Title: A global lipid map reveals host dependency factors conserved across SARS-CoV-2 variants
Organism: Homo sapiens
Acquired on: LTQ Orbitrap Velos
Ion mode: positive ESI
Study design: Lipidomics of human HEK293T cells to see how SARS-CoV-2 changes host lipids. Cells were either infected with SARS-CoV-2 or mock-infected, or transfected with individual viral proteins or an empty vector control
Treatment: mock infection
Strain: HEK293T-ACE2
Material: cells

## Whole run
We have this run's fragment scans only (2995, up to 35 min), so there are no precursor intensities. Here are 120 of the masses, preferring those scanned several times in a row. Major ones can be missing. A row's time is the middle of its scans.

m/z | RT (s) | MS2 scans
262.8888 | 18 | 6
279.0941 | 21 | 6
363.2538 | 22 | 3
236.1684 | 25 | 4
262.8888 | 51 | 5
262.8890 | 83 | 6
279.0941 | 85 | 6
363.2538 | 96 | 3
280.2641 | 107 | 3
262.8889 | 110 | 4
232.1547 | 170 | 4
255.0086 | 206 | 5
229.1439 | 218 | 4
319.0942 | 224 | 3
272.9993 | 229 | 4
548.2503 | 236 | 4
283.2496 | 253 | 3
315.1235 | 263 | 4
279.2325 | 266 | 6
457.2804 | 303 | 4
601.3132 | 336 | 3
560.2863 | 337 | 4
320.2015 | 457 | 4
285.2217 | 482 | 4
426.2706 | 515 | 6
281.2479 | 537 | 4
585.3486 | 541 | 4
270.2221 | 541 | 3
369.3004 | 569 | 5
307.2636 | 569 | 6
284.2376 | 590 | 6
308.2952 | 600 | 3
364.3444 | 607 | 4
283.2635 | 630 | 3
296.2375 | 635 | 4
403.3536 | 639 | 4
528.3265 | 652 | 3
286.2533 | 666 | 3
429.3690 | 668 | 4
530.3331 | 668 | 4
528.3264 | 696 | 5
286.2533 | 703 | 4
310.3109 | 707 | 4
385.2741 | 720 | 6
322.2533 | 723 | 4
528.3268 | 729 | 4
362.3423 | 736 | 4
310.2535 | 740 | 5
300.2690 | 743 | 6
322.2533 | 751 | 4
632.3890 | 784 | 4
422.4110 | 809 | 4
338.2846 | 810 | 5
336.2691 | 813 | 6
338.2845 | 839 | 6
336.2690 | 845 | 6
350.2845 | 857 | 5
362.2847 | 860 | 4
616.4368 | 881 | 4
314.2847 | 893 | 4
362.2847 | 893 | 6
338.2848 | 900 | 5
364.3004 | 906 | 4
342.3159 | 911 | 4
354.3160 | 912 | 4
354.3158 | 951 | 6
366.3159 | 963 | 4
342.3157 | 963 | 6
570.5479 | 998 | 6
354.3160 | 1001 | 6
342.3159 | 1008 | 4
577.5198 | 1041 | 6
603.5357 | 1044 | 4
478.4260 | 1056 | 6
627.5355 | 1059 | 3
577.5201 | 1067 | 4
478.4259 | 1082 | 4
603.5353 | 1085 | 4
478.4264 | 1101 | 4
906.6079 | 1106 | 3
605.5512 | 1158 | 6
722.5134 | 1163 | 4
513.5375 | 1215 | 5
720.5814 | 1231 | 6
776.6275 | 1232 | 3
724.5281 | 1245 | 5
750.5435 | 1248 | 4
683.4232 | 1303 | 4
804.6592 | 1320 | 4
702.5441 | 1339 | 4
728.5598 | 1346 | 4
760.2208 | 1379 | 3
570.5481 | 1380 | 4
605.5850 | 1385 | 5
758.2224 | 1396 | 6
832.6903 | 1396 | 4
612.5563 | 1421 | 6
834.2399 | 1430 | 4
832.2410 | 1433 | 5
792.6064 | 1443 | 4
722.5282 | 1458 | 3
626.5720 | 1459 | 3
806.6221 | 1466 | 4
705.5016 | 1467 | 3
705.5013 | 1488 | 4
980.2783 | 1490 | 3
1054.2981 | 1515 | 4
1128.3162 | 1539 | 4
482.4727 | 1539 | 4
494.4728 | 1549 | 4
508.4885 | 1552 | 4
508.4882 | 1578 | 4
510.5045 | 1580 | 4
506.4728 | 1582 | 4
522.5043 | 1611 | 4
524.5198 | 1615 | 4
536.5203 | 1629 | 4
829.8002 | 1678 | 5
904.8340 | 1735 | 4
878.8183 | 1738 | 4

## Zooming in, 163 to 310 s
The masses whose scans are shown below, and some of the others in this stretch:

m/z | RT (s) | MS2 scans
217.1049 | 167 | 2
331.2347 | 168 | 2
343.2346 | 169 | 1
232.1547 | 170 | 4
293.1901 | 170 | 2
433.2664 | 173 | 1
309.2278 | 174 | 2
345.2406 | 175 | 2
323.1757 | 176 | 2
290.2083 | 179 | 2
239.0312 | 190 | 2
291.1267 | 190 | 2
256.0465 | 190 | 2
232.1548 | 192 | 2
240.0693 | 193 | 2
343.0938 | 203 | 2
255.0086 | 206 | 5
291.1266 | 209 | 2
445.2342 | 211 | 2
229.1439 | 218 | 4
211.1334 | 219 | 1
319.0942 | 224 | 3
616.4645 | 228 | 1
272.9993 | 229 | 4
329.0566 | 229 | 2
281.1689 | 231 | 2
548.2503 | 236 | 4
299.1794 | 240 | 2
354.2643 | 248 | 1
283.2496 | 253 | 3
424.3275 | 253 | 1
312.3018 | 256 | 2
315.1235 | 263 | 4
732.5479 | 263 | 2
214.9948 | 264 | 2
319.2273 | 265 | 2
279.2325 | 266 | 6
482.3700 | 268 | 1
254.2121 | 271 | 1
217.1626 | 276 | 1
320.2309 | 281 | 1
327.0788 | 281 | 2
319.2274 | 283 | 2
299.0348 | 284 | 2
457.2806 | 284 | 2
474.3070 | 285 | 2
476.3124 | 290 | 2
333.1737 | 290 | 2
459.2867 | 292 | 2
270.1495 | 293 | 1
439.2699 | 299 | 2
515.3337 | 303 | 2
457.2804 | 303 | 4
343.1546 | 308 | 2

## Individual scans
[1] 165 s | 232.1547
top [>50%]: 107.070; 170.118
Ion formula probably C11H22NO4+.
Peaks: 170.118 C9H16NO2+ (C2H6O2 lost); 107.070 C4H11O3+

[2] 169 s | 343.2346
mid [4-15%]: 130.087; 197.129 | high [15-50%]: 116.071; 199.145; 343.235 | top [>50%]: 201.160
Tentative formulas, best first: C16H31N4O4+, score 0.83. The first would be C16H30N4O4 as [M+H]+. Under C16H31N4O4+: fragments: 201.160 C10H21N2O2+, 199.145 C10H19N2O2+, 197.129 C10H17N2O2+, 130.087 C6H12NO2+, 116.071 C5H10NO2+.

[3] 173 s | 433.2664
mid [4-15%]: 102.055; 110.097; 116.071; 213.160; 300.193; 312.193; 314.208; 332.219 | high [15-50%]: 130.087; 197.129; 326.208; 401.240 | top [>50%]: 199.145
Tentative formulas, best first: C19H37N4O7+, score 0.48. Losses from the precursor: CH4O to 401.240. By mass alone: 130.087 C6H12NO2+, 116.071 C5H10NO2+, 102.055 C4H8NO2+.

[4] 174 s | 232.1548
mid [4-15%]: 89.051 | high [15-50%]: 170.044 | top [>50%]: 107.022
Ion formula probably C11H22NO4+.

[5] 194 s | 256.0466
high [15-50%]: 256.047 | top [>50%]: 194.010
C11H14NO2S2+; most likely C11H13NO2S2 as [M+H]+. No structure assigned.
Peaks: 256.047 C11H14NO2S2+ (precursor); 194.010 C9H8NS2+ (C2H6O2 lost)
Ranked candidates for C11H13NO2S2 [M+H]+: 2-[2-(1,3-benzothiazol-2-ylsulfanyl)ethoxy]ethanol, OCCOCCSc1nc2ccccc2s1 0.48; not listed 0.52

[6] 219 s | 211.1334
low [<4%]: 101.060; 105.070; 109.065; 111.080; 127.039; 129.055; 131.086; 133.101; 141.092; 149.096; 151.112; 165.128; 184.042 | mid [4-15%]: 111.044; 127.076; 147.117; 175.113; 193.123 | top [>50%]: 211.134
C12H19O3+; most likely C12H18O3 as [M+H]+. No structure assigned.
Peaks: 211.134 C12H19O3+ (precursor); 193.123 C12H17O2+ (H2O lost); 175.113 C12H15O+ (2 H2O lost); 165.128 C11H17O+ (CH2O2 lost); 151.112 C10H15O+ (C2H4O2 lost); 149.096 C10H13O+ (C2H6O2 lost); 147.117 C11H15+ (CH2O2 + H2O lost); 141.092 C8H13O2+ (C4H6O lost); 133.101 C10H13+ (C2H6O3 lost); 131.086 C10H11+; 129.055 C6H9O3+ (C6H10 lost); 127.076 C7H11O2+ (C5H8O lost); 127.039 C6H7O3+ (C6H12 lost); 111.080 C7H11O+; 111.044 C6H7O2+; 109.065 C7H9O+; 105.070 C8H9+; 101.060 C5H9O2+
Ranked candidates for C12H18O3 [M+H]+: Jasmonic acid, CCC=CCC1C(=O)CCC1CC(=O)O 0.36; not listed 0.64

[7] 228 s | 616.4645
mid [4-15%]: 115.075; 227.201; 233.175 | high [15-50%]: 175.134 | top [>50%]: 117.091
[M+NH4]+ of C30H62O11: PPG (10), CC(O)COC(C)COC(C)COC(C)COC(C)COC(C)COC(C)COC(C)COC(C)COC(C)CO, or an isomer much like it.
Peaks: 233.175 C12H25O4+; 227.201 C14H27O2+; 175.134 C9H19O3+; 117.091 C6H13O2+; 115.075 C6H11O2+
Ranked candidates for C30H62O11 [M+NH4]+: PPG (10), CC(O)COC(C)COC(C)COC(C)COC(C)COC(C)COC(C)COC(C)COC(C)COC(C)CO 0.47; CC(O)COC(C)COC(C)COC(C)COC(C)COCC(C)OCC(C)OCC(C)OCC(C)OCC(C)O 0.10; not listed 0.43

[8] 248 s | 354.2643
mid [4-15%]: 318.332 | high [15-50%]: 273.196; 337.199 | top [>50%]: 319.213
Composition C20H36NO4+; not identified further. This scan alone may not settle the call.

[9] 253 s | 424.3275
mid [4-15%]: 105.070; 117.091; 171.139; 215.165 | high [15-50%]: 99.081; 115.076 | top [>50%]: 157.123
[M+NH4]+ of C21H42O7; best candidate, uncertain: C=CCOCC(C)OCC(C)OCC(C)OCC(C)OCC(C)OCC(C)O. Likely class: Organooxygen compounds.
Peaks: 215.165 C12H23O3+; 171.139 C10H19O2+; 157.123 C9H17O2+; 117.091 C6H13O2+; 115.076 C6H11O2+; 105.070 C8H9+; 99.081 C6H11O+
Ranked candidates for C21H42O7 [M+NH4]+: C=CCOCC(C)OCC(C)OCC(C)OCC(C)OCC(C)OCC(C)O 0.59; not listed 0.41

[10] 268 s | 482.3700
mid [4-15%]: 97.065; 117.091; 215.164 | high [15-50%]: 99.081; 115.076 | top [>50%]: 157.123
C24H52NO8+; most likely C24H48O8 as [M+NH4]+. No structure assigned. Likely class: Organooxygen compounds.
Peaks: 215.164 C12H23O3+; 157.123 C9H17O2+; 117.091 C6H13O2+; 115.076 C6H11O2+; 99.081 C6H11O+; 97.065 C6H9O+
Ranked candidates for C24H48O8 [M+NH4]+: C=CCOCC(C)OCC(C)OCC(C)OCC(C)OCC(C)OCC(C)OCC(C)O (in silico) 0.18; C=CCOC(C)COC(C)COC(C)COC(C)COC(C)COC(C)COC(C)CO (in silico) 0.03; not listed 0.79

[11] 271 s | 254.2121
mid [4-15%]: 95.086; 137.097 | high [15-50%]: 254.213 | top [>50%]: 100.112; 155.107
Composition C15H28NO2+; not identified further.
Peaks: 254.213 C15H28NO2+ (precursor); 155.107 C9H15O2+ (C6H13N lost); 137.097 C9H13O+; 100.112 C6H14N+; 95.086 C7H11+

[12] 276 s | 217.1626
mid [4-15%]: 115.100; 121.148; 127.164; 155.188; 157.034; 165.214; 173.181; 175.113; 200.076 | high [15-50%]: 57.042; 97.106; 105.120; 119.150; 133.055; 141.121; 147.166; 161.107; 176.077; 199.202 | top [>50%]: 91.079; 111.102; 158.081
Unassigned.

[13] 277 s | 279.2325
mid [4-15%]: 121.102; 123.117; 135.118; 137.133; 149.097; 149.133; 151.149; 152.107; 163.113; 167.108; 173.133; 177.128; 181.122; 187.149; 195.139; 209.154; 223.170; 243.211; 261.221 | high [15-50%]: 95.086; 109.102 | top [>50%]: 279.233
Composition C18H31O2+; not identified further.
Peaks: 279.233 C18H31O2+ (precursor); 261.221 C18H29O+ (H2O lost); 243.211 C18H27+ (2 H2O lost); 223.170 C14H23O2+ (C4H8 lost); 209.154 C13H21O2+ (C5H10 lost); 195.139 C12H19O2+ (C6H12 lost); 181.122 C11H17O2+ (C7H14 lost); 177.128 C12H17O+; 167.108 C10H15O2+; 163.113 C11H15O+; 151.149 C11H19+; 149.133 C11H17+; 149.097 C10H13O+; 137.133 C10H17+; 135.118 C10H15+; 123.117 C9H15+; 121.102 C9H13+; 109.102 C8H13+; 95.086 C7H11+

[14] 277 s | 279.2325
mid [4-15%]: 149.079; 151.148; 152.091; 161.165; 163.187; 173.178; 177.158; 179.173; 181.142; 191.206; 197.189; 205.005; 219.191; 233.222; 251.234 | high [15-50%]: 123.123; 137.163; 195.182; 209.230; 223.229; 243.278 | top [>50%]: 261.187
Composition C18H31O2+; not identified further. This scan alone may not settle the call. Some main peaks are unassigned, so the spectrum may be mixed.

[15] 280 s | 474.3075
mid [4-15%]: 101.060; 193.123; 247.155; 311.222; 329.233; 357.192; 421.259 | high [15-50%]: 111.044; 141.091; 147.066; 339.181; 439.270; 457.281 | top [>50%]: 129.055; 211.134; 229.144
Composition C24H44NO8+; not identified further.
Peaks: 457.281 C24H41O8+ (NH3 lost); 439.270 C24H39O7+ (H2O + NH3 lost); 421.259 C24H37O6+ (2 H2O + NH3 lost); 357.192 C18H29O7+; 329.233 C18H33O5+; 311.222 C18H31O4+; 247.155 C12H23O5+; 229.144 C12H21O4+; 211.134 C12H19O3+; 193.123 C12H17O2+; 147.066 C6H11O4+; 141.091 C8H13O2+; 129.055 C6H9O3+; 111.044 C6H7O2+; 101.060 C5H9O2+

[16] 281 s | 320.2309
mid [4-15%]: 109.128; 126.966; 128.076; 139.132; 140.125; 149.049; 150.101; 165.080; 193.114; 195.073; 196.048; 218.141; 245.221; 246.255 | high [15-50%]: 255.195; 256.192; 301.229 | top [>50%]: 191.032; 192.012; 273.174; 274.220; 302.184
Ion formula probably C20H31O3+. The selected precursor is its M+1 isotope peak.

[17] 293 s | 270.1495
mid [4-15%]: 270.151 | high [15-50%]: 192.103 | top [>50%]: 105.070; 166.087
C17H20NO2+; most likely C17H19NO2 as [M+H]+. No structure assigned.
Peaks: 270.151 C17H20NO2+ (precursor); 192.103 C11H14NO2+ (C6H6 lost); 166.087 C9H12NO2+; 105.070 C8H9+

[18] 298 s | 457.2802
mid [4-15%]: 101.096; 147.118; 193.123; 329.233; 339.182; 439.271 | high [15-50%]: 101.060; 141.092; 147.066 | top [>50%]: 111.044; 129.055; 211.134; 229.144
Ion formula probably C24H41O8+.
Peaks: 439.271 C24H39O7+ (H2O lost); 339.182 C18H27O6+; 329.233 C18H33O5+; 229.144 C12H21O4+; 211.134 C12H19O3+; 193.123 C12H17O2+; 147.118 C11H15+; 147.066 C6H11O4+; 141.092 C8H13O2+; 129.055 C6H9O3+; 111.044 C6H7O2+; 101.096 C6H13O+; 101.060 C5H9O2+

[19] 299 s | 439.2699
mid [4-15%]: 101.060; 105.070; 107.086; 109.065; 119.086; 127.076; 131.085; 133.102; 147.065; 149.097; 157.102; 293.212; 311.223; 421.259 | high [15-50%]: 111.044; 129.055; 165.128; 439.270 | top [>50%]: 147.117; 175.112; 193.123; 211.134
Composition C24H39O7+; not identified further.
Peaks: 439.270 C24H39O7+ (precursor); 421.259 C24H37O6+ (H2O lost); 311.223 C18H31O4+; 293.212 C18H29O3+; 211.134 C12H19O3+; 193.123 C12H17O2+; 175.112 C12H15O+; 165.128 C11H17O+; 157.102 C12H13+; 149.097 C10H13O+; 147.117 C11H15+; 147.065 C6H11O4+; 133.102 C10H13+; 131.085 C10H11+; 129.055 C6H9O3+; 127.076 C7H11O2+; 119.086 C9H11+; 111.044 C6H7O2+; 109.065 C7H9O+; 107.086 C8H11+; 105.070 C8H9+; 101.060 C5H9O2+

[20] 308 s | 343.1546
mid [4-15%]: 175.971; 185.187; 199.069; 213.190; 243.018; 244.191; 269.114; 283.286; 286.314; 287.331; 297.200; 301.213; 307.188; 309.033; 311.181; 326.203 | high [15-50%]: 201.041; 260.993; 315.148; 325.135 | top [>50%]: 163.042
Ion formula probably C20H23O5+. Some main peaks are unassigned, so the spectrum may be mixed.

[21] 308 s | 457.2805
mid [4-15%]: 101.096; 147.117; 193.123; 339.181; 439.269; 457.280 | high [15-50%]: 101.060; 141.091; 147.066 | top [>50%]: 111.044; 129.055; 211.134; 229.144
Ion formula probably C24H41O8+.
Peaks: 457.280 C24H41O8+ (precursor); 439.269 C24H39O7+ (H2O lost); 339.181 C18H27O6+; 229.144 C12H21O4+; 211.134 C12H19O3+; 193.123 C12H17O2+; 147.117 C11H15+; 147.066 C6H11O4+; 141.091 C8H13O2+; 129.055 C6H9O3+; 111.044 C6H7O2+; 101.096 C6H13O+; 101.060 C5H9O2+

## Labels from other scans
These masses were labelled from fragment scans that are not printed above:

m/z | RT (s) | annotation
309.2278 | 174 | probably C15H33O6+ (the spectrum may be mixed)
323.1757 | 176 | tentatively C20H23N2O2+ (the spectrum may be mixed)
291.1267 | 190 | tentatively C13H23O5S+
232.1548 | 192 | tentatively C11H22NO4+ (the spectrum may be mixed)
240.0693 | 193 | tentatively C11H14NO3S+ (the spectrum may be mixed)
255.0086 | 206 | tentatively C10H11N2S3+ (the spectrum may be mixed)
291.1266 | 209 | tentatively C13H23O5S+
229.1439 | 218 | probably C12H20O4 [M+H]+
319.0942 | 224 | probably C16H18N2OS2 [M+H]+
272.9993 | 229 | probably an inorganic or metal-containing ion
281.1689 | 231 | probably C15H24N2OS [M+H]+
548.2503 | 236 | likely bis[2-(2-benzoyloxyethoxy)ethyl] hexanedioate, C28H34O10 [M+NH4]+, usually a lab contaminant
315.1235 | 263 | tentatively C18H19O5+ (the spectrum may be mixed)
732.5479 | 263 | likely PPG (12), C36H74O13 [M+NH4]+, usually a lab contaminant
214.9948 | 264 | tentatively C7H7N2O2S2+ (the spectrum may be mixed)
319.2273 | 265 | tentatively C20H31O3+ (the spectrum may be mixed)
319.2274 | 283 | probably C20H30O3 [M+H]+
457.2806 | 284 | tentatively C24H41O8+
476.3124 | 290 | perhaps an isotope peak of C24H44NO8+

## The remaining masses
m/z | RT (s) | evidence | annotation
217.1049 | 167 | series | probably an ethoxylated polymer, in a series with steps of C2H4O
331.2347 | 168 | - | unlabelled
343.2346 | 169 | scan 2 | unlabelled
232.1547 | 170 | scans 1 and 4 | tentatively C11H22NO4+
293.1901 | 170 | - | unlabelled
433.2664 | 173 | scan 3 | unlabelled
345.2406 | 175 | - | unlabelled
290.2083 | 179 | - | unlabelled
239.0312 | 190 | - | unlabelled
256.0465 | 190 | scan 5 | probably C11H13NO2S2 [M+H]+
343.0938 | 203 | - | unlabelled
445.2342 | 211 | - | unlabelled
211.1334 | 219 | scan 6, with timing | probably [M+H-H2O]+ of the molecule that gives 229.1439 (C12H20O4)
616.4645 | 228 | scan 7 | PPG (10) or an isomer, C30H62O11 [M+NH4]+, usually a lab contaminant
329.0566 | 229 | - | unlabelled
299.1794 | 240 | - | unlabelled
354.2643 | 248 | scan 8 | probably C20H36NO4+
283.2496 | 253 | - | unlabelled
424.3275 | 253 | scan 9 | tentatively C=CCOCC(C)OCC(C)OCC(C)OCC(C)OCC(C)OCC(C)O, C21H42O7 [M+NH4]+, usually a lab contaminant
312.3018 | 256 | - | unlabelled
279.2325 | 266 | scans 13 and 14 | C18H31O2+
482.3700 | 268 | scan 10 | probably C24H48O8 [M+NH4]+
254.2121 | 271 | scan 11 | C15H28NO2+
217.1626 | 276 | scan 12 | unlabelled
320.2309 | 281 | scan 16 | perhaps an isotope peak of C20H31O3+
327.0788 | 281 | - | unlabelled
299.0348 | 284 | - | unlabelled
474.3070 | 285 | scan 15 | C24H44NO8+
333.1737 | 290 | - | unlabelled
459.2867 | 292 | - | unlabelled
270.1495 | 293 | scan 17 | probably C17H19NO2 [M+H]+
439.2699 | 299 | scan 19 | C24H39O7+
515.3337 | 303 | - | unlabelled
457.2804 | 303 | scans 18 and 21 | tentatively C24H41O8+
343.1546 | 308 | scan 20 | tentatively C20H23O5+ (the spectrum may be mixed)

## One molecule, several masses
- At 218 s, 2 masses probably come from one molecule, C12H20O4: 229.1439 [M+H]+ and 211.1334 [M+H-H2O]+.